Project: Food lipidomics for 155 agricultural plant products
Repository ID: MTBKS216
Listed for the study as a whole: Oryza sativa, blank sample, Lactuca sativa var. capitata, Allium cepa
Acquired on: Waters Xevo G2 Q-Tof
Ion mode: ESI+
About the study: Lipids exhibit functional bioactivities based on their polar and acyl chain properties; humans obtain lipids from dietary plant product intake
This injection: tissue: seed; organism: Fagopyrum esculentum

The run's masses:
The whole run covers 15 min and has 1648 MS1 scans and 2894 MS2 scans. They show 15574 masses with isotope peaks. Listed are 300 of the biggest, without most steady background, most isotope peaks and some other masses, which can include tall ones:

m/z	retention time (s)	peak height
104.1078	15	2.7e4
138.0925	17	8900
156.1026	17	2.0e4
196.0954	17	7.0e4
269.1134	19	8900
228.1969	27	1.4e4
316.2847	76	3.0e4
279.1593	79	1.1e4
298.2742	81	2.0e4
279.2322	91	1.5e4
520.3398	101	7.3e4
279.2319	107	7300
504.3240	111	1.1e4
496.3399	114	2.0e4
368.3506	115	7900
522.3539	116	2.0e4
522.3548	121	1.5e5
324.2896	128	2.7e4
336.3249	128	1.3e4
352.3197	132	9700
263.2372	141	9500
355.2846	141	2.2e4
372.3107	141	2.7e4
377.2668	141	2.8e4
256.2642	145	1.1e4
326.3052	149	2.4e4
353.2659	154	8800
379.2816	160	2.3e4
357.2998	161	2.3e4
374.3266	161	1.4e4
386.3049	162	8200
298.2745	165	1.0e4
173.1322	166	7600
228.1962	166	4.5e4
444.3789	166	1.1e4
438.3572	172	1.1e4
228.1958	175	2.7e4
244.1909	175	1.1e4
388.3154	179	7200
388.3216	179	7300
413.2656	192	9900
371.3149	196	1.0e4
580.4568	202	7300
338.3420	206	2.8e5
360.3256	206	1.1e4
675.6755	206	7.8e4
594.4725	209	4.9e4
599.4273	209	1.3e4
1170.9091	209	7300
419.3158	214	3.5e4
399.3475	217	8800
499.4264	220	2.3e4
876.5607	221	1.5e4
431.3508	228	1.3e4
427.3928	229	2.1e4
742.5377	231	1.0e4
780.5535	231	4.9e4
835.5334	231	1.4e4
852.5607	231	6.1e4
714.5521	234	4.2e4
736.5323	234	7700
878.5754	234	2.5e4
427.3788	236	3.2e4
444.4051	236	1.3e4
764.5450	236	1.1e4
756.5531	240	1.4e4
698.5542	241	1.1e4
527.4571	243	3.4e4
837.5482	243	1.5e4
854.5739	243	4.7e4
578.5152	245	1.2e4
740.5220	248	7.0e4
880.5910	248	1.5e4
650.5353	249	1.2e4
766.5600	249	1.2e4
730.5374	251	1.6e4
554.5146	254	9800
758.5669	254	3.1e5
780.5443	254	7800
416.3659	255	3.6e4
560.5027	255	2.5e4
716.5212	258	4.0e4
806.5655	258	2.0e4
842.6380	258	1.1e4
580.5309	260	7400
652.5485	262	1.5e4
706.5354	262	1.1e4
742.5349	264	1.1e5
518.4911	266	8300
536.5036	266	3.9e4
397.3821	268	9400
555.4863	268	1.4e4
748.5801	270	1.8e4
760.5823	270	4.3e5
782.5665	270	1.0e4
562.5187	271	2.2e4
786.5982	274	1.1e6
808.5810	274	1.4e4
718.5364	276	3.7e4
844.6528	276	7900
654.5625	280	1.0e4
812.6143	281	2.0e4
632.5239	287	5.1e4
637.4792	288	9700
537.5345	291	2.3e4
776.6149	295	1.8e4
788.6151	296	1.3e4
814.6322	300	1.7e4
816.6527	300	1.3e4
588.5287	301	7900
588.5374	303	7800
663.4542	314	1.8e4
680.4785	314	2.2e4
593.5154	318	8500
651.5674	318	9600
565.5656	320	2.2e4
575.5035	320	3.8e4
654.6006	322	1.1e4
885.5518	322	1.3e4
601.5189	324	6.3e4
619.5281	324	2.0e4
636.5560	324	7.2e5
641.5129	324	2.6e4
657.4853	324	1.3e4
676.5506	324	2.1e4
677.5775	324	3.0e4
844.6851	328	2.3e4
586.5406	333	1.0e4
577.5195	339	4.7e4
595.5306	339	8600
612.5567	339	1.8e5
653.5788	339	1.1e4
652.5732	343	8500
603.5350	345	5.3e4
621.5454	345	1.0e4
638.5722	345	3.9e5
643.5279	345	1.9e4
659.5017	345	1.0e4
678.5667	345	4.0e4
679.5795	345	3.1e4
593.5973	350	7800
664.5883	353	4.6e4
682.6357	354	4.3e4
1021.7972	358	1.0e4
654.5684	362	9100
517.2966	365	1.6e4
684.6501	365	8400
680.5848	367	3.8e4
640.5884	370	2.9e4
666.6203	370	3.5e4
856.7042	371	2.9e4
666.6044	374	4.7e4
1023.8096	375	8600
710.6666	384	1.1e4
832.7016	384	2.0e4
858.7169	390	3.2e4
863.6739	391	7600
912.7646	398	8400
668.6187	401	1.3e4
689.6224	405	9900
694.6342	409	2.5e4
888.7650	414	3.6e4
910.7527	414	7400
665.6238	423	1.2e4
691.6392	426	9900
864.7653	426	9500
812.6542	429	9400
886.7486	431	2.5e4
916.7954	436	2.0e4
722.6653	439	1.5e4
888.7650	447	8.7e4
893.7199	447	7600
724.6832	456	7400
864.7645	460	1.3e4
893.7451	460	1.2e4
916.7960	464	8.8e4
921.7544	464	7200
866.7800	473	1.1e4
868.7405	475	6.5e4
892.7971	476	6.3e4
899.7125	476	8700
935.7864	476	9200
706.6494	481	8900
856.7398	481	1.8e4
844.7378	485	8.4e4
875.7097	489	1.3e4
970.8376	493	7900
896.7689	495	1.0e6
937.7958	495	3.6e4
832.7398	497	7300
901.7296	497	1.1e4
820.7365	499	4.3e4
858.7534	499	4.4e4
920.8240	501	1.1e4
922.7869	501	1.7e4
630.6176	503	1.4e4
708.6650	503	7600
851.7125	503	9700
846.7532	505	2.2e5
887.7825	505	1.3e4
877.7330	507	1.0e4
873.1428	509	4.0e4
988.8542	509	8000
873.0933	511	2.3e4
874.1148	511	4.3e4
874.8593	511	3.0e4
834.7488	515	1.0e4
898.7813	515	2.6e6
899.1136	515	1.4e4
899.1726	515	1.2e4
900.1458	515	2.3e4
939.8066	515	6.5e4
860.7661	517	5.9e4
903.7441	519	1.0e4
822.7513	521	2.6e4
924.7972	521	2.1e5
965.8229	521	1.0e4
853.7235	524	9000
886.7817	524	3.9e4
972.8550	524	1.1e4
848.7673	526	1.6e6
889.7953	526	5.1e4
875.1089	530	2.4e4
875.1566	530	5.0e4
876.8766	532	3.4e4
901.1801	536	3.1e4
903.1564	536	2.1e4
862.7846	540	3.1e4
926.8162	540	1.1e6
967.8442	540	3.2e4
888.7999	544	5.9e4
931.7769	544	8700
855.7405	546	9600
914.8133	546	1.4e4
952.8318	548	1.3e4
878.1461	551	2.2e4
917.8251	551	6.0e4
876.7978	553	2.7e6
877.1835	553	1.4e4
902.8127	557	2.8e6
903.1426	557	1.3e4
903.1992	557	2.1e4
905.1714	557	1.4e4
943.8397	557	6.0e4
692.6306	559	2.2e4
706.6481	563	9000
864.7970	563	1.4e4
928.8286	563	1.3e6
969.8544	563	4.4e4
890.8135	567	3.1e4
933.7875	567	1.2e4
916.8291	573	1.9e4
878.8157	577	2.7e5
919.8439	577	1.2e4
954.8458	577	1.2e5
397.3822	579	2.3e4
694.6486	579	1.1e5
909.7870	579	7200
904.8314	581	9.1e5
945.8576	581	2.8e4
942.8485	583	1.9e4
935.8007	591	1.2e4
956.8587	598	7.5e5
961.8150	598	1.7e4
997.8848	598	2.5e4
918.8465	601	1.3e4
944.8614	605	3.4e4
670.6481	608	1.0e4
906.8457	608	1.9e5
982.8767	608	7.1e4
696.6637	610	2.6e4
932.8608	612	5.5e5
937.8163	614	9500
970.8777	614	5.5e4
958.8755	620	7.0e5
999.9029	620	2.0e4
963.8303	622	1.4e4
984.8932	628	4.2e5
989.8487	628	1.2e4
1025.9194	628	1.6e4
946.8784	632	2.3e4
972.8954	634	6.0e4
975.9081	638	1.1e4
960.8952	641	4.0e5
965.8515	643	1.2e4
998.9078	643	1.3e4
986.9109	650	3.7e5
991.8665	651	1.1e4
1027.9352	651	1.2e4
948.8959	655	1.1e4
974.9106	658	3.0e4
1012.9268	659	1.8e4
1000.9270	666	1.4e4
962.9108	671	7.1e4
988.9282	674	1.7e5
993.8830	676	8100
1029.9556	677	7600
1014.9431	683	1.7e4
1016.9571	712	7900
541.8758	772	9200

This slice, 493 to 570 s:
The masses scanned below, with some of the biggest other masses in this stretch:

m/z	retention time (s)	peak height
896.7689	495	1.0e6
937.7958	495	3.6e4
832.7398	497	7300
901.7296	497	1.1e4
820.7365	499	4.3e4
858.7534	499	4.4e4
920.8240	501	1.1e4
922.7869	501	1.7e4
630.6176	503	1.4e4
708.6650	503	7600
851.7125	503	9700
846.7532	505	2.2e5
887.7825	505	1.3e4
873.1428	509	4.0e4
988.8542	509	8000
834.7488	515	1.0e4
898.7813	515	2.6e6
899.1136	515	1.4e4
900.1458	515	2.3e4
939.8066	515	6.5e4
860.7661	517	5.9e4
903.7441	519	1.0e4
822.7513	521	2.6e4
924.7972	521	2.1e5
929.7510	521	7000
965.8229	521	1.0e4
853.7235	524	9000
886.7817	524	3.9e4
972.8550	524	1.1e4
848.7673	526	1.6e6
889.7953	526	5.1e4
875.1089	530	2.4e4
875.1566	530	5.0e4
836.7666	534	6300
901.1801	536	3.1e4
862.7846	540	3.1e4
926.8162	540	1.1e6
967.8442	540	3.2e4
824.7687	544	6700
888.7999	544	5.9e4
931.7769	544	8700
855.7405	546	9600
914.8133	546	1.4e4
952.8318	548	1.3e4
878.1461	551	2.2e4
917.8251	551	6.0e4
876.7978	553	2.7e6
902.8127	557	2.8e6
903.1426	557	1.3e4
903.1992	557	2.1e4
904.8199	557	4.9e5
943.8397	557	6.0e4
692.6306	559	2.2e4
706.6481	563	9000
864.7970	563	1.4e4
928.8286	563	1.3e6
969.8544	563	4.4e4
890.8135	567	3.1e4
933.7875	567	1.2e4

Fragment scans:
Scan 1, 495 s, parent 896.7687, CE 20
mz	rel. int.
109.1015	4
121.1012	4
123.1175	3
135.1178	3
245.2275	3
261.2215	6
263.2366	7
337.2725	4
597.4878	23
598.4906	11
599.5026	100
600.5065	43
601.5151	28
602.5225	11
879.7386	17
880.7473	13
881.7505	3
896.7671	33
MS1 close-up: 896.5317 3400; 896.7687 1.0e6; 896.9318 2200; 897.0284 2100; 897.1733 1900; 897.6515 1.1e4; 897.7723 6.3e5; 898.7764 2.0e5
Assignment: [M+NH4]+ of TG 54:6, C57H98O6 (rule-based lipid annotation).
Peak assignments: m/z 261.2215 C18H29O+; m/z 263.2366 C18H31O+; m/z 337.2725 C21H37O3+; m/z 597.4878 C39H65O4+; m/z 599.5026 C39H67O4+; m/z 601.5151 C39H69O4+; m/z 879.7386 C57H99O6+; m/z 880.7473 C56H98NO6+; m/z 896.7671 C57H102NO6+ (precursor)

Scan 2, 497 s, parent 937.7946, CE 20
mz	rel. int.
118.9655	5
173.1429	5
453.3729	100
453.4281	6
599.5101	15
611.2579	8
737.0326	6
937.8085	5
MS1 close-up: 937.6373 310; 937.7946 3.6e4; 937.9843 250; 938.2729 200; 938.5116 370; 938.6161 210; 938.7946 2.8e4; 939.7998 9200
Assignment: Composition C59H105N2O6+; not identified further. Another ion of the same compound would help confirm this. (p = 0.98).
Peak assignments: m/z 453.4281 C29H57O3+; m/z 599.5101 C38H67N2O3+

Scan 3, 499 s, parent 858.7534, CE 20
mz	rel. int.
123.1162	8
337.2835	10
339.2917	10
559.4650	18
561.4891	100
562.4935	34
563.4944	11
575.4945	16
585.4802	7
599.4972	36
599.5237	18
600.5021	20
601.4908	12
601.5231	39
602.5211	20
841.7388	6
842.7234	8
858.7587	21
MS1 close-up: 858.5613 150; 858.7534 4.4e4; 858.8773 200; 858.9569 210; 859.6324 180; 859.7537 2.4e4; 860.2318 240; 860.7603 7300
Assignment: Lipid: TG 51:4 (C54H96O6, [M+NH4]+). Only the total of carbons and double bonds is known.
Peak assignments: m/z 123.1162 C9H15+; m/z 561.4891 C36H65O4+; m/z 599.5237 C36H71O6+; m/z 600.5021 C38H66NO4+; m/z 601.5231 C39H69O4+; m/z 842.7234 C53H96NO6+; m/z 858.7587 C54H100NO6+ (precursor)

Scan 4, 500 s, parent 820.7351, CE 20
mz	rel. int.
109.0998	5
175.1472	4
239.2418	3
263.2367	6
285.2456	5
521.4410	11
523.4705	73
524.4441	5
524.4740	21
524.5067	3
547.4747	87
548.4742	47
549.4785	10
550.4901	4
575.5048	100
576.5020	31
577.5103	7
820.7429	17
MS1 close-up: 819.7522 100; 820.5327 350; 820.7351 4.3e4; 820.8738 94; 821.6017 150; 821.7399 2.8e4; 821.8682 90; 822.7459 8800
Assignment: Composition C51H98NO6+; not identified further. (p = 1.00). Likely class: Glycerolipids.
Peak assignments: m/z 109.0998 C8H13+; m/z 263.2367 C18H31O+; m/z 523.4705 C33H63O4+; m/z 547.4747 C35H63O4+; m/z 575.5048 C37H67O4+; m/z 576.5020 C36H66NO4+; m/z 820.7429 C51H98NO6+ (precursor)

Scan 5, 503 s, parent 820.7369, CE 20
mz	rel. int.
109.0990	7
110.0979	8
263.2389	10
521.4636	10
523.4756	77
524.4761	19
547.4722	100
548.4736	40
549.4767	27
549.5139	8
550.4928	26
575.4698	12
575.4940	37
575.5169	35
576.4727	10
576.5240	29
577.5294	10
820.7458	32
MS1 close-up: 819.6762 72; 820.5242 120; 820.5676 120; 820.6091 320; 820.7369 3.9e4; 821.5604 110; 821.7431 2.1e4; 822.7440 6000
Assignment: Composition C51H98NO6+; not identified further. (p = 0.98). Likely class: Glycerolipids.
Peak assignments: m/z 263.2389 C18H31O+; m/z 523.4756 C33H63O4+; m/z 547.4722 C35H63O4+; m/z 576.5240 C33H70NO6+; m/z 820.7458 C51H98NO6+ (precursor)

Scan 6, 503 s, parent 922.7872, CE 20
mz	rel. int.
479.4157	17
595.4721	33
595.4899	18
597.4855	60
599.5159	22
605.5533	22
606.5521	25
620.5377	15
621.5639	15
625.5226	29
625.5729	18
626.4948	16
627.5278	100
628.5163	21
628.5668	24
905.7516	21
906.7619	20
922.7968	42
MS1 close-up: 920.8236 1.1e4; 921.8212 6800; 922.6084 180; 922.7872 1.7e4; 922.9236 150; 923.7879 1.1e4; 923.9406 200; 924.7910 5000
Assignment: Composition C59H104NO6+; not identified further. (p = 0.92). Likely class: Glycerolipids.
Peak assignments: m/z 595.4721 C39H63O4+; m/z 595.4899 C36H67O6+; m/z 597.4855 C39H65O4+; m/z 605.5533 C39H73O4+; m/z 620.5377 C42H70NO2+; m/z 621.5639 C43H73O2+; m/z 625.5226 C41H69O4+; m/z 625.5729 C39H77O5+; m/z 628.5668 C41H74NO3+; m/z 905.7516 C59H101O6+; m/z 906.7619 C58H100NO6+; m/z 922.7968 C59H104NO6+ (precursor)

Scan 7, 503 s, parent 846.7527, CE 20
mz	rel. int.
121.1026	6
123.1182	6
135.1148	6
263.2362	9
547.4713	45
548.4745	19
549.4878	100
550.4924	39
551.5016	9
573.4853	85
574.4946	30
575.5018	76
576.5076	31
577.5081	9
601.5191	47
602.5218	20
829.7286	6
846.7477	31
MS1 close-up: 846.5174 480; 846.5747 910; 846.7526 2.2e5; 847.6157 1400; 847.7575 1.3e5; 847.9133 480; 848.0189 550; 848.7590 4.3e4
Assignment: triacylglycerol; TG 50:3; C53H96O6; [M+NH4]+.
Peak assignments: m/z 121.1026 C9H13+; m/z 123.1182 C9H15+; m/z 263.2362 C18H31O+; m/z 547.4713 C35H63O4+; m/z 549.4878 C35H65O4+; m/z 551.5016 C35H67O4+; m/z 573.4853 C37H65O4+; m/z 575.5018 C37H67O4+; m/z 601.5191 C39H69O4+; m/z 829.7286 C53H97O6+; m/z 846.7477 C53H100NO6+ (precursor)

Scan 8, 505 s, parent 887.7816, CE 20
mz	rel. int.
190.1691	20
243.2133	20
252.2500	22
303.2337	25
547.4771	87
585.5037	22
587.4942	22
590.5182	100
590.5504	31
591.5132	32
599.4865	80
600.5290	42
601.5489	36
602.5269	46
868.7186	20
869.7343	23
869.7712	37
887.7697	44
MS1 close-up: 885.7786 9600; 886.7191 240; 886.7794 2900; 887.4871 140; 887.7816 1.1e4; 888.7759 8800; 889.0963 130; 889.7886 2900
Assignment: Composition C55H103N2O6+; not identified further. Another ion of the same compound would help confirm this. (p = 0.98).
Peak assignments: m/z 303.2337 C20H31O2+; m/z 547.4771 C35H63O4+; m/z 587.4942 C33H67N2O6+; m/z 590.5182 C37H68NO4+; m/z 590.5504 C38H72NO3+; m/z 591.5132 C36H67N2O4+; m/z 601.5489 C35H73N2O5+; m/z 869.7712 C55H101N2O5+

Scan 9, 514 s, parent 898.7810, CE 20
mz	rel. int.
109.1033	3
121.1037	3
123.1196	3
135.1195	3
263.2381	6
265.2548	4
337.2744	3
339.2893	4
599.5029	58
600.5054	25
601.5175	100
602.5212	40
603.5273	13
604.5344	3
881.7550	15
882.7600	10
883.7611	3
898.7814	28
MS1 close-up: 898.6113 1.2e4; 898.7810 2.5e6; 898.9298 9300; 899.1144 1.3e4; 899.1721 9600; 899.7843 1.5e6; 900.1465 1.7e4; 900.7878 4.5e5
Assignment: [M+NH4]+ of TG 54:5, C57H100O6 (rule-based lipid annotation).
Peak assignments: m/z 263.2381 C18H31O+; m/z 339.2893 C21H39O3+; m/z 599.5029 C39H67O4+; m/z 601.5175 C39H69O4+; m/z 881.7550 C57H101O6+; m/z 882.7600 C56H100NO6+; m/z 898.7814 C57H104NO6+ (precursor)

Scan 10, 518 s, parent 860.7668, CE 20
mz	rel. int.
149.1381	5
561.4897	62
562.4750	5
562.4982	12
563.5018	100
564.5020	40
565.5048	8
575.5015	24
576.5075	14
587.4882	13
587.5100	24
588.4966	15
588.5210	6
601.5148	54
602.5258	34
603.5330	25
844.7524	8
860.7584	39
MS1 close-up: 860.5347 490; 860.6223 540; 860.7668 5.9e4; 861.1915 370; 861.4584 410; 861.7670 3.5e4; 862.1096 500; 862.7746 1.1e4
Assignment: Composition C54H102NO6+; not identified further. (p = 1.00). Likely class: Glycerolipids.
Peak assignments: m/z 561.4897 C36H65O4+; m/z 563.5018 C36H67O4+; m/z 564.5020 C35H66NO4+; m/z 575.5015 C37H67O4+; m/z 588.4966 C37H66NO4+; m/z 588.5210 C34H70NO6+; m/z 601.5148 C39H69O4+; m/z 603.5330 C39H71O4+

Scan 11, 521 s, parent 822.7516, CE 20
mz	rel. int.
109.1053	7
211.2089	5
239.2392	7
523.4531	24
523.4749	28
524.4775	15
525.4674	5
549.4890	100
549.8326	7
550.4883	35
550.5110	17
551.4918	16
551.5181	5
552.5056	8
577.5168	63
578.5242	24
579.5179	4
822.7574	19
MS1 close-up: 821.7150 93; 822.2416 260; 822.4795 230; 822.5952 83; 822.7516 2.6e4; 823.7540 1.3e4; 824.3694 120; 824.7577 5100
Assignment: Composition C51H100NO6+; not identified further. (p = 0.99). Likely class: Glycerolipids.
Peak assignments: m/z 239.2392 C16H31O+; m/z 523.4749 C33H63O4+; m/z 549.4890 C35H65O4+; m/z 550.4883 C34H64NO4+; m/z 577.5168 C37H69O4+; m/z 822.7574 C51H100NO6+ (precursor)

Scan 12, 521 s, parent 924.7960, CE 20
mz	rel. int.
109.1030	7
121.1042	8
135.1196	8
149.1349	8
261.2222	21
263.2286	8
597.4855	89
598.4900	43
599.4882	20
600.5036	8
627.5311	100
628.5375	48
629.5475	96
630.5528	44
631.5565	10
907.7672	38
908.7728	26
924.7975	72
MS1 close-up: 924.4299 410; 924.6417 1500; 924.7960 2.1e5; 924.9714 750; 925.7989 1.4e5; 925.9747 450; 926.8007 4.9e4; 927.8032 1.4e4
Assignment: Composition C59H106NO6+; not identified further. (p = 1.00). Likely class: Glycerolipids.
Peak assignments: m/z 261.2222 C18H29O+; m/z 597.4855 C39H65O4+; m/z 600.5036 C38H66NO4+; m/z 627.5311 C41H71O4+; m/z 629.5475 C41H73O4+; m/z 907.7672 C59H103O6+; m/z 908.7728 C58H102NO6+; m/z 924.7975 C59H106NO6+ (precursor)

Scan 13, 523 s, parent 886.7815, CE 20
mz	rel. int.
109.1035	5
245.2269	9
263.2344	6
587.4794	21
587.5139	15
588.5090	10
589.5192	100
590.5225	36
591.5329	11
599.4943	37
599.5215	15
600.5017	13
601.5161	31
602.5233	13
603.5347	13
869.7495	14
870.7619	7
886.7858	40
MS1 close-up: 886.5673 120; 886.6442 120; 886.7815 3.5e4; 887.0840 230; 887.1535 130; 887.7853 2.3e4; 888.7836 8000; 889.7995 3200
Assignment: Composition C56H104NO6+; not identified further. (p = 1.00). Likely class: Glycerolipids.
Peak assignments: m/z 245.2269 C18H29+; m/z 263.2344 C18H31O+; m/z 589.5192 C38H69O4+; m/z 591.5329 C38H71O4+; m/z 599.5215 C36H71O6+; m/z 600.5017 C38H66NO4+; m/z 601.5161 C39H69O4+; m/z 603.5347 C39H71O4+; m/z 870.7619 C55H100NO6+; m/z 886.7858 C56H104NO6+ (precursor)

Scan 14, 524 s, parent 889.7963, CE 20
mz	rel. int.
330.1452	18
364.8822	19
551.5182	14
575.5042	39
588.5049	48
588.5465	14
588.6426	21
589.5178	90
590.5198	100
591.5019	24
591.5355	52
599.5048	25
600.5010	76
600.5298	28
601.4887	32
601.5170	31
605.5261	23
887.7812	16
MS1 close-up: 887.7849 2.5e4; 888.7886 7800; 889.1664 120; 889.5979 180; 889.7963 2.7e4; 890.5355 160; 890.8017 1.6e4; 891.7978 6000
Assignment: Composition C55H105N2O6+; not identified further. Another ion of the same compound would help confirm this. (p = 0.97).
Peak assignments: m/z 551.5182 C34H67N2O3+; m/z 588.6426 C41H82N+; m/z 590.5198 C37H68NO4+; m/z 591.5019 C37H67O5+; m/z 599.5048 C34H67N2O6+; m/z 600.5298 C39H70NO3+; m/z 605.5261 C37H69N2O4+

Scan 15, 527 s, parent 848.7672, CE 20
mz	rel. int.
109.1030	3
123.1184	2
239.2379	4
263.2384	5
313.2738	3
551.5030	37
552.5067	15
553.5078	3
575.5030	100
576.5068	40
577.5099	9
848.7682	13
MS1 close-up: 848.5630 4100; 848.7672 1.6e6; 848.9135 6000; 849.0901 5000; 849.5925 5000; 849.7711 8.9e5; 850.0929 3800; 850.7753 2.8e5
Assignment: Level 3: TG 50:2 | C53H98O6 | [M+NH4]+.
Peak assignments: m/z 239.2379 C16H31O+; m/z 263.2384 C18H31O+; m/z 551.5030 C35H67O4+; m/z 575.5030 C37H67O4+; m/z 848.7682 C53H102NO6+ (precursor)

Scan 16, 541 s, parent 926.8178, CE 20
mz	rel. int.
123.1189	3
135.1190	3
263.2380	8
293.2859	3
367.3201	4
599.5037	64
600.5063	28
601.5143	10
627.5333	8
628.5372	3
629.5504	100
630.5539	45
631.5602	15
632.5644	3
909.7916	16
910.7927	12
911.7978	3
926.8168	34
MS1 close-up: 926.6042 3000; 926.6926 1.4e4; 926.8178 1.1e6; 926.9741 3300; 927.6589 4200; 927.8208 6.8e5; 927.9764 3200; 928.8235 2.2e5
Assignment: triacylglycerol; TG 56:5; C59H104O6; [M+NH4]+. Only the total of carbons and double bonds is known.
Peak assignments: m/z 263.2380 C18H31O+; m/z 599.5037 C39H67O4+; m/z 601.5143 C39H69O4+; m/z 627.5333 C41H71O4+; m/z 629.5504 C41H73O4+; m/z 909.7916 C59H105O6+; m/z 910.7927 C58H104NO6+; m/z 926.8168 C59H108NO6+ (precursor)

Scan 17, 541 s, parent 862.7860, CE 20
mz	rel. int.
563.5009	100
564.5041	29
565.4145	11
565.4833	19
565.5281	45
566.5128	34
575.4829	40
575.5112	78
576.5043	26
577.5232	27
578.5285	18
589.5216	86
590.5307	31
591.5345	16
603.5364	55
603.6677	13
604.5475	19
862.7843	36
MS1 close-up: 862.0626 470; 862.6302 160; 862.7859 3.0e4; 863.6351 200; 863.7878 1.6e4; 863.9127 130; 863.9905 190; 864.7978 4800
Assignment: Composition C54H104NO6+; not identified further. (p = 0.98). Likely class: Glycerolipids.
Peak assignments: m/z 563.5009 C36H67O4+; m/z 565.4833 C35H65O5+; m/z 566.5128 C35H68NO4+; m/z 576.5043 C36H66NO4+; m/z 577.5232 C37H69O4+; m/z 589.5216 C38H69O4+; m/z 590.5307 C34H72NO6+; m/z 591.5345 C38H71O4+; m/z 603.5364 C39H71O4+; m/z 604.5475 C35H74NO6+; m/z 862.7843 C54H104NO6+ (precursor)

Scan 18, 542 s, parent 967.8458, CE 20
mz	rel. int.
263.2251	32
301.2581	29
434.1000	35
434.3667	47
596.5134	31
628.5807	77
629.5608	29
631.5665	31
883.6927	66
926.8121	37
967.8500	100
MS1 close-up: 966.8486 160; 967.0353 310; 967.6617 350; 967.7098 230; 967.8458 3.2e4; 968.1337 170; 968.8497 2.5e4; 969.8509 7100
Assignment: Composition C61H111N2O6+; not identified further. Another ion of the same compound would help confirm this. (p = 0.91).
Peak assignments: m/z 629.5608 C40H73N2O3+; m/z 926.8121 C59H108NO6+; m/z 967.8500 C61H111N2O6+ (precursor)

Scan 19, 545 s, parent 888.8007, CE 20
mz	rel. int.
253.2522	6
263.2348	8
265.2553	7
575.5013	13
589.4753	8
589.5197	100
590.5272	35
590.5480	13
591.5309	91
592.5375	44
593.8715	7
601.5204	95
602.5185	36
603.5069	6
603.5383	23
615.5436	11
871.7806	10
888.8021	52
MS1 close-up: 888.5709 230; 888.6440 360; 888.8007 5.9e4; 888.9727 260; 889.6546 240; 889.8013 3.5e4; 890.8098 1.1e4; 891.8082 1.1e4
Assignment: Composition C56H106NO6+; not identified further. (p = 1.00). Likely class: Glycerolipids.
Peak assignments: m/z 253.2522 C17H33O+; m/z 263.2348 C18H31O+; m/z 265.2553 C18H33O+; m/z 575.5013 C37H67O4+; m/z 589.5197 C38H69O4+; m/z 590.5480 C38H72NO3+; m/z 591.5309 C38H71O4+; m/z 601.5204 C39H69O4+; m/z 602.5185 C38H68NO4+; m/z 603.5383 C39H71O4+; m/z 871.7806 C56H103O6+; m/z 888.8021 C56H106NO6+ (precursor)

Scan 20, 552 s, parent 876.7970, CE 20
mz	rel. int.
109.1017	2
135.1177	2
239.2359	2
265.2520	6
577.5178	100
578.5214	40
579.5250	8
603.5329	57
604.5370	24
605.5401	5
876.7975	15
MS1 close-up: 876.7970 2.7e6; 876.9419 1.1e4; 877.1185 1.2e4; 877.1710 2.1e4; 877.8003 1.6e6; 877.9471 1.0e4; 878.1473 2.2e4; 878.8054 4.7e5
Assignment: Lipid: TG 52:2 (C55H102O6, [M+NH4]+). Only the total of carbons and double bonds is known.
Peak assignments: m/z 265.2520 C18H33O+; m/z 577.5178 C37H69O4+; m/z 603.5329 C39H71O4+; m/z 876.7975 C55H106NO6+ (precursor)

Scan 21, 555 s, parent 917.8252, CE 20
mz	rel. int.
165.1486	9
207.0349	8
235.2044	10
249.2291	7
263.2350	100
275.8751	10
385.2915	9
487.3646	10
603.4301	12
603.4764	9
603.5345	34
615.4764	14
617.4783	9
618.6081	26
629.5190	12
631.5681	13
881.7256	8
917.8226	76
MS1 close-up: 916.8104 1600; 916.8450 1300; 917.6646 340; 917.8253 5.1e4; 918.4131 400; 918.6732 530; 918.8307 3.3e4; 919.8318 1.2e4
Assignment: Composition C57H109N2O6+; not identified further. Another ion of the same compound would help confirm this. (p = 0.95).
Peak assignments: m/z 235.2044 C16H27O+; m/z 917.8226 C57H109N2O6+ (precursor)

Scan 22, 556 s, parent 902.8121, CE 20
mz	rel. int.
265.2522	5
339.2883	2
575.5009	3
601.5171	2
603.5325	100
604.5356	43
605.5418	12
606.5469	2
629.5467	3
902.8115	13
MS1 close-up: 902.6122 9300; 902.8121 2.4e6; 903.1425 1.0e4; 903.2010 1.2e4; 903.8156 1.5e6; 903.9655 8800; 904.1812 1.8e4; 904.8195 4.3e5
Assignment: Composition C57H108NO6+; not identified further. (p = 1.00). Likely class: Glycerolipids.
Peak assignments: m/z 265.2522 C18H33O+; m/z 603.5325 C39H71O4+; m/z 902.8115 C57H108NO6+ (precursor)

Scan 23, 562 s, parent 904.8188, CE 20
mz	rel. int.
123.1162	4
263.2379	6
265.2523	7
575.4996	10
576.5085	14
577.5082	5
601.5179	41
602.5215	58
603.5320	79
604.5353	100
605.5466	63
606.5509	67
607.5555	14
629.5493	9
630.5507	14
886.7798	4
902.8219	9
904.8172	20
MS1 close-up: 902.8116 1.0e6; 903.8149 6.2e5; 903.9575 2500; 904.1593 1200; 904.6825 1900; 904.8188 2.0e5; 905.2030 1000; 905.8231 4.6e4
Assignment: Ion formula probably C57H108NO6+. (p = 0.84) Likely class: Glycerolipids. What was isolated is the M+2 isotope of that ion.

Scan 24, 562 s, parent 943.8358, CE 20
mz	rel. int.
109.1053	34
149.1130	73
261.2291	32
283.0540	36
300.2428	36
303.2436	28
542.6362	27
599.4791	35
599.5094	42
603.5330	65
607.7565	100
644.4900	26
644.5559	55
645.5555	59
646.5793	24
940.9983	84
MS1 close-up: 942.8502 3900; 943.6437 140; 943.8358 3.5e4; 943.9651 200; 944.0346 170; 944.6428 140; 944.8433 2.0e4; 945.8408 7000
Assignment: Composition C59H111N2O6+; not identified further. Another ion of the same compound would help confirm this.

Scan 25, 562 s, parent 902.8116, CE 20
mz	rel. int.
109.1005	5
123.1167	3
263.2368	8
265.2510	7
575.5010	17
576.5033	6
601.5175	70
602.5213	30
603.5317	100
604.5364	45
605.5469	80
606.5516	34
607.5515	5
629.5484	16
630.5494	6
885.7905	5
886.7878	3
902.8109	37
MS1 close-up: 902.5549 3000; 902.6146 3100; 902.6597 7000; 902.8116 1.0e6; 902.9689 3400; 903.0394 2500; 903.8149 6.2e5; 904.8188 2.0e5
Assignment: Composition C57H108NO6+; not identified further. (p = 0.95). Likely class: Glycerolipids. This scan alone may not settle the call.
Peak assignments: m/z 109.1005 C8H13+; m/z 263.2368 C18H31O+; m/z 265.2510 C18H33O+; m/z 575.5010 C37H67O4+; m/z 601.5175 C39H69O4+; m/z 603.5317 C39H71O4+; m/z 605.5469 C39H73O4+; m/z 629.5484 C41H73O4+; m/z 885.7905 C57H105O6+; m/z 902.8109 C57H108NO6+ (precursor)

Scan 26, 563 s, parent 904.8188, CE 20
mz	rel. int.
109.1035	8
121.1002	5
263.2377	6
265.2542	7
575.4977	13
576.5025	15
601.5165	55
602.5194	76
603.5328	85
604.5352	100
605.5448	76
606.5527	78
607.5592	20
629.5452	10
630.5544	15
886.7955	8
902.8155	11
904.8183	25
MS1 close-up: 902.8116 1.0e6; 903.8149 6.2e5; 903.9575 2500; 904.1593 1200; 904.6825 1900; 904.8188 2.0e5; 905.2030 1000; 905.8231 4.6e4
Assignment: Ion formula probably C57H108NO6+. (p = 0.84) Likely class: Glycerolipids. What was isolated is the M+2 isotope of that ion.

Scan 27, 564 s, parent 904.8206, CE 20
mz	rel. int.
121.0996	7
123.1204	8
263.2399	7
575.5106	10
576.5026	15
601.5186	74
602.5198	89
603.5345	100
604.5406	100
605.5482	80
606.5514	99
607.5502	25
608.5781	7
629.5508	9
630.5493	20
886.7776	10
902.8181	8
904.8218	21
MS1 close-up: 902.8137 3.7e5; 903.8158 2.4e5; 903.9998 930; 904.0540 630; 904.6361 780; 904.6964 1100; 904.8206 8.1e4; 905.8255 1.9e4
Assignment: Ion formula probably C57H108NO6+. (p = 0.88) Likely class: Glycerolipids. What was isolated is the M+2 isotope of that ion.

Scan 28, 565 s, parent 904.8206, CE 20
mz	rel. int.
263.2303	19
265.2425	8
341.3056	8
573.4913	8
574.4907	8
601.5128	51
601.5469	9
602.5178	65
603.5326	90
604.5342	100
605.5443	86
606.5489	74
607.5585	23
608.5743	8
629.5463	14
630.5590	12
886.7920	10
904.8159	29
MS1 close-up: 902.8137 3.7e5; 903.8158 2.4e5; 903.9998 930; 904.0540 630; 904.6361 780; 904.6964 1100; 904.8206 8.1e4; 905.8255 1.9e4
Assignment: Composition C57H108NO6+; not identified further. (p = 0.95) Likely class: Glycerolipids. What was isolated is the M+2 isotope of that ion.

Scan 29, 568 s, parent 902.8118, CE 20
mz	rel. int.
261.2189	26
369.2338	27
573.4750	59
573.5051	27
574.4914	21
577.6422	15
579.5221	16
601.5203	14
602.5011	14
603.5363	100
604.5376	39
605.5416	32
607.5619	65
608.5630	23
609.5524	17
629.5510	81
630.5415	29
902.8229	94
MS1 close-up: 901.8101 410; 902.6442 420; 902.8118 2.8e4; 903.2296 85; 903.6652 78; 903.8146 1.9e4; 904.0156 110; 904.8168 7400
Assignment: Ion formula probably C57H108NO6+. (p = 0.83). Likely class: Glycerolipids.
Peak assignments: m/z 261.2189 C18H29O+; m/z 573.5051 C34H69O6+; m/z 601.5203 C39H69O4+; m/z 603.5363 C39H71O4+; m/z 607.5619 C39H75O4+; m/z 629.5510 C41H73O4+; m/z 630.5415 C40H72NO4+; m/z 902.8229 C57H108NO6+ (precursor)

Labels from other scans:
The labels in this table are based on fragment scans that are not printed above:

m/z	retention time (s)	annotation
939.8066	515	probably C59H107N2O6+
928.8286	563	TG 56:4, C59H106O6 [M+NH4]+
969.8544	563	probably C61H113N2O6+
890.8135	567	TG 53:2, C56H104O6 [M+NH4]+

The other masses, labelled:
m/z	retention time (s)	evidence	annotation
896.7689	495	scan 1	TG 54:6, C57H98O6 [M+NH4]+
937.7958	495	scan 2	probably C59H105N2O6+
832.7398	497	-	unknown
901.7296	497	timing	probably [M+Na]+ of the molecule that gives 896.7689 (TG 54:6)
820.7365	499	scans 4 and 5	C51H98NO6+
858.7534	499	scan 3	TG 51:4, C54H96O6 [M+NH4]+
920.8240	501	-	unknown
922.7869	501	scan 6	C59H104NO6+
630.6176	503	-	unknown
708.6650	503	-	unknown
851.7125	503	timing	probably [M+Na]+ of the molecule that gives 846.7532 (TG 50:3)
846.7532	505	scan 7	TG 50:3, C53H96O6 [M+NH4]+
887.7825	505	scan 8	probably C55H103N2O6+
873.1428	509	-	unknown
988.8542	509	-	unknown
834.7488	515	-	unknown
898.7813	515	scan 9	TG 54:5, C57H100O6 [M+NH4]+
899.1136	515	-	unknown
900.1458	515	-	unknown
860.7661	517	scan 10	C54H102NO6+
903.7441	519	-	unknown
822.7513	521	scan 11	C51H100NO6+
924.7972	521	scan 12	C59H106NO6+
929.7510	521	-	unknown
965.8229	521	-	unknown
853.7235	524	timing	probably [M+Na]+ of the molecule that gives 848.7673 (TG 50:2)
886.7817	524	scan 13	C56H104NO6+
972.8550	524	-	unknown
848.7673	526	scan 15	TG 50:2, C53H98O6 [M+NH4]+
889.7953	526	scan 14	probably C55H105N2O6+
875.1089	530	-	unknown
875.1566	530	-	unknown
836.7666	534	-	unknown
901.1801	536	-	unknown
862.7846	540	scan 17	C54H104NO6+
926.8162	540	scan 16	TG 56:5, C59H104O6 [M+NH4]+
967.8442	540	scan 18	probably C61H111N2O6+
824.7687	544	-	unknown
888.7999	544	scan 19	C56H106NO6+
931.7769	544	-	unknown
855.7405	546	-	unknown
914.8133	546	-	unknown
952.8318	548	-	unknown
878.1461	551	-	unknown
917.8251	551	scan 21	probably C57H109N2O6+
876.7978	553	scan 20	TG 52:2, C55H102O6 [M+NH4]+
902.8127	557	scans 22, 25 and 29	C57H108NO6+
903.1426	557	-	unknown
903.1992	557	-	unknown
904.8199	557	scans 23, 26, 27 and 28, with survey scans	probably an isotope peak of 902.8127
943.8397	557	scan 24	probably C59H111N2O6+
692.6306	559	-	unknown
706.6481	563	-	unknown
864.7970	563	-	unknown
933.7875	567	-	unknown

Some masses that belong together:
- At 495 s, 2 masses probably come from one molecule, TG 54:6 (C57H98O6): 896.7689 [M+NH4]+ and 901.7296 [M+Na]+.
- At 505 s, 2 masses probably come from one molecule, TG 50:3 (C53H96O6): 846.7532 [M+NH4]+ and 851.7125 [M+Na]+.
- At 526 s, 2 masses probably come from one molecule, TG 50:2 (C53H98O6): 848.7673 [M+NH4]+ and 853.7235 [M+Na]+.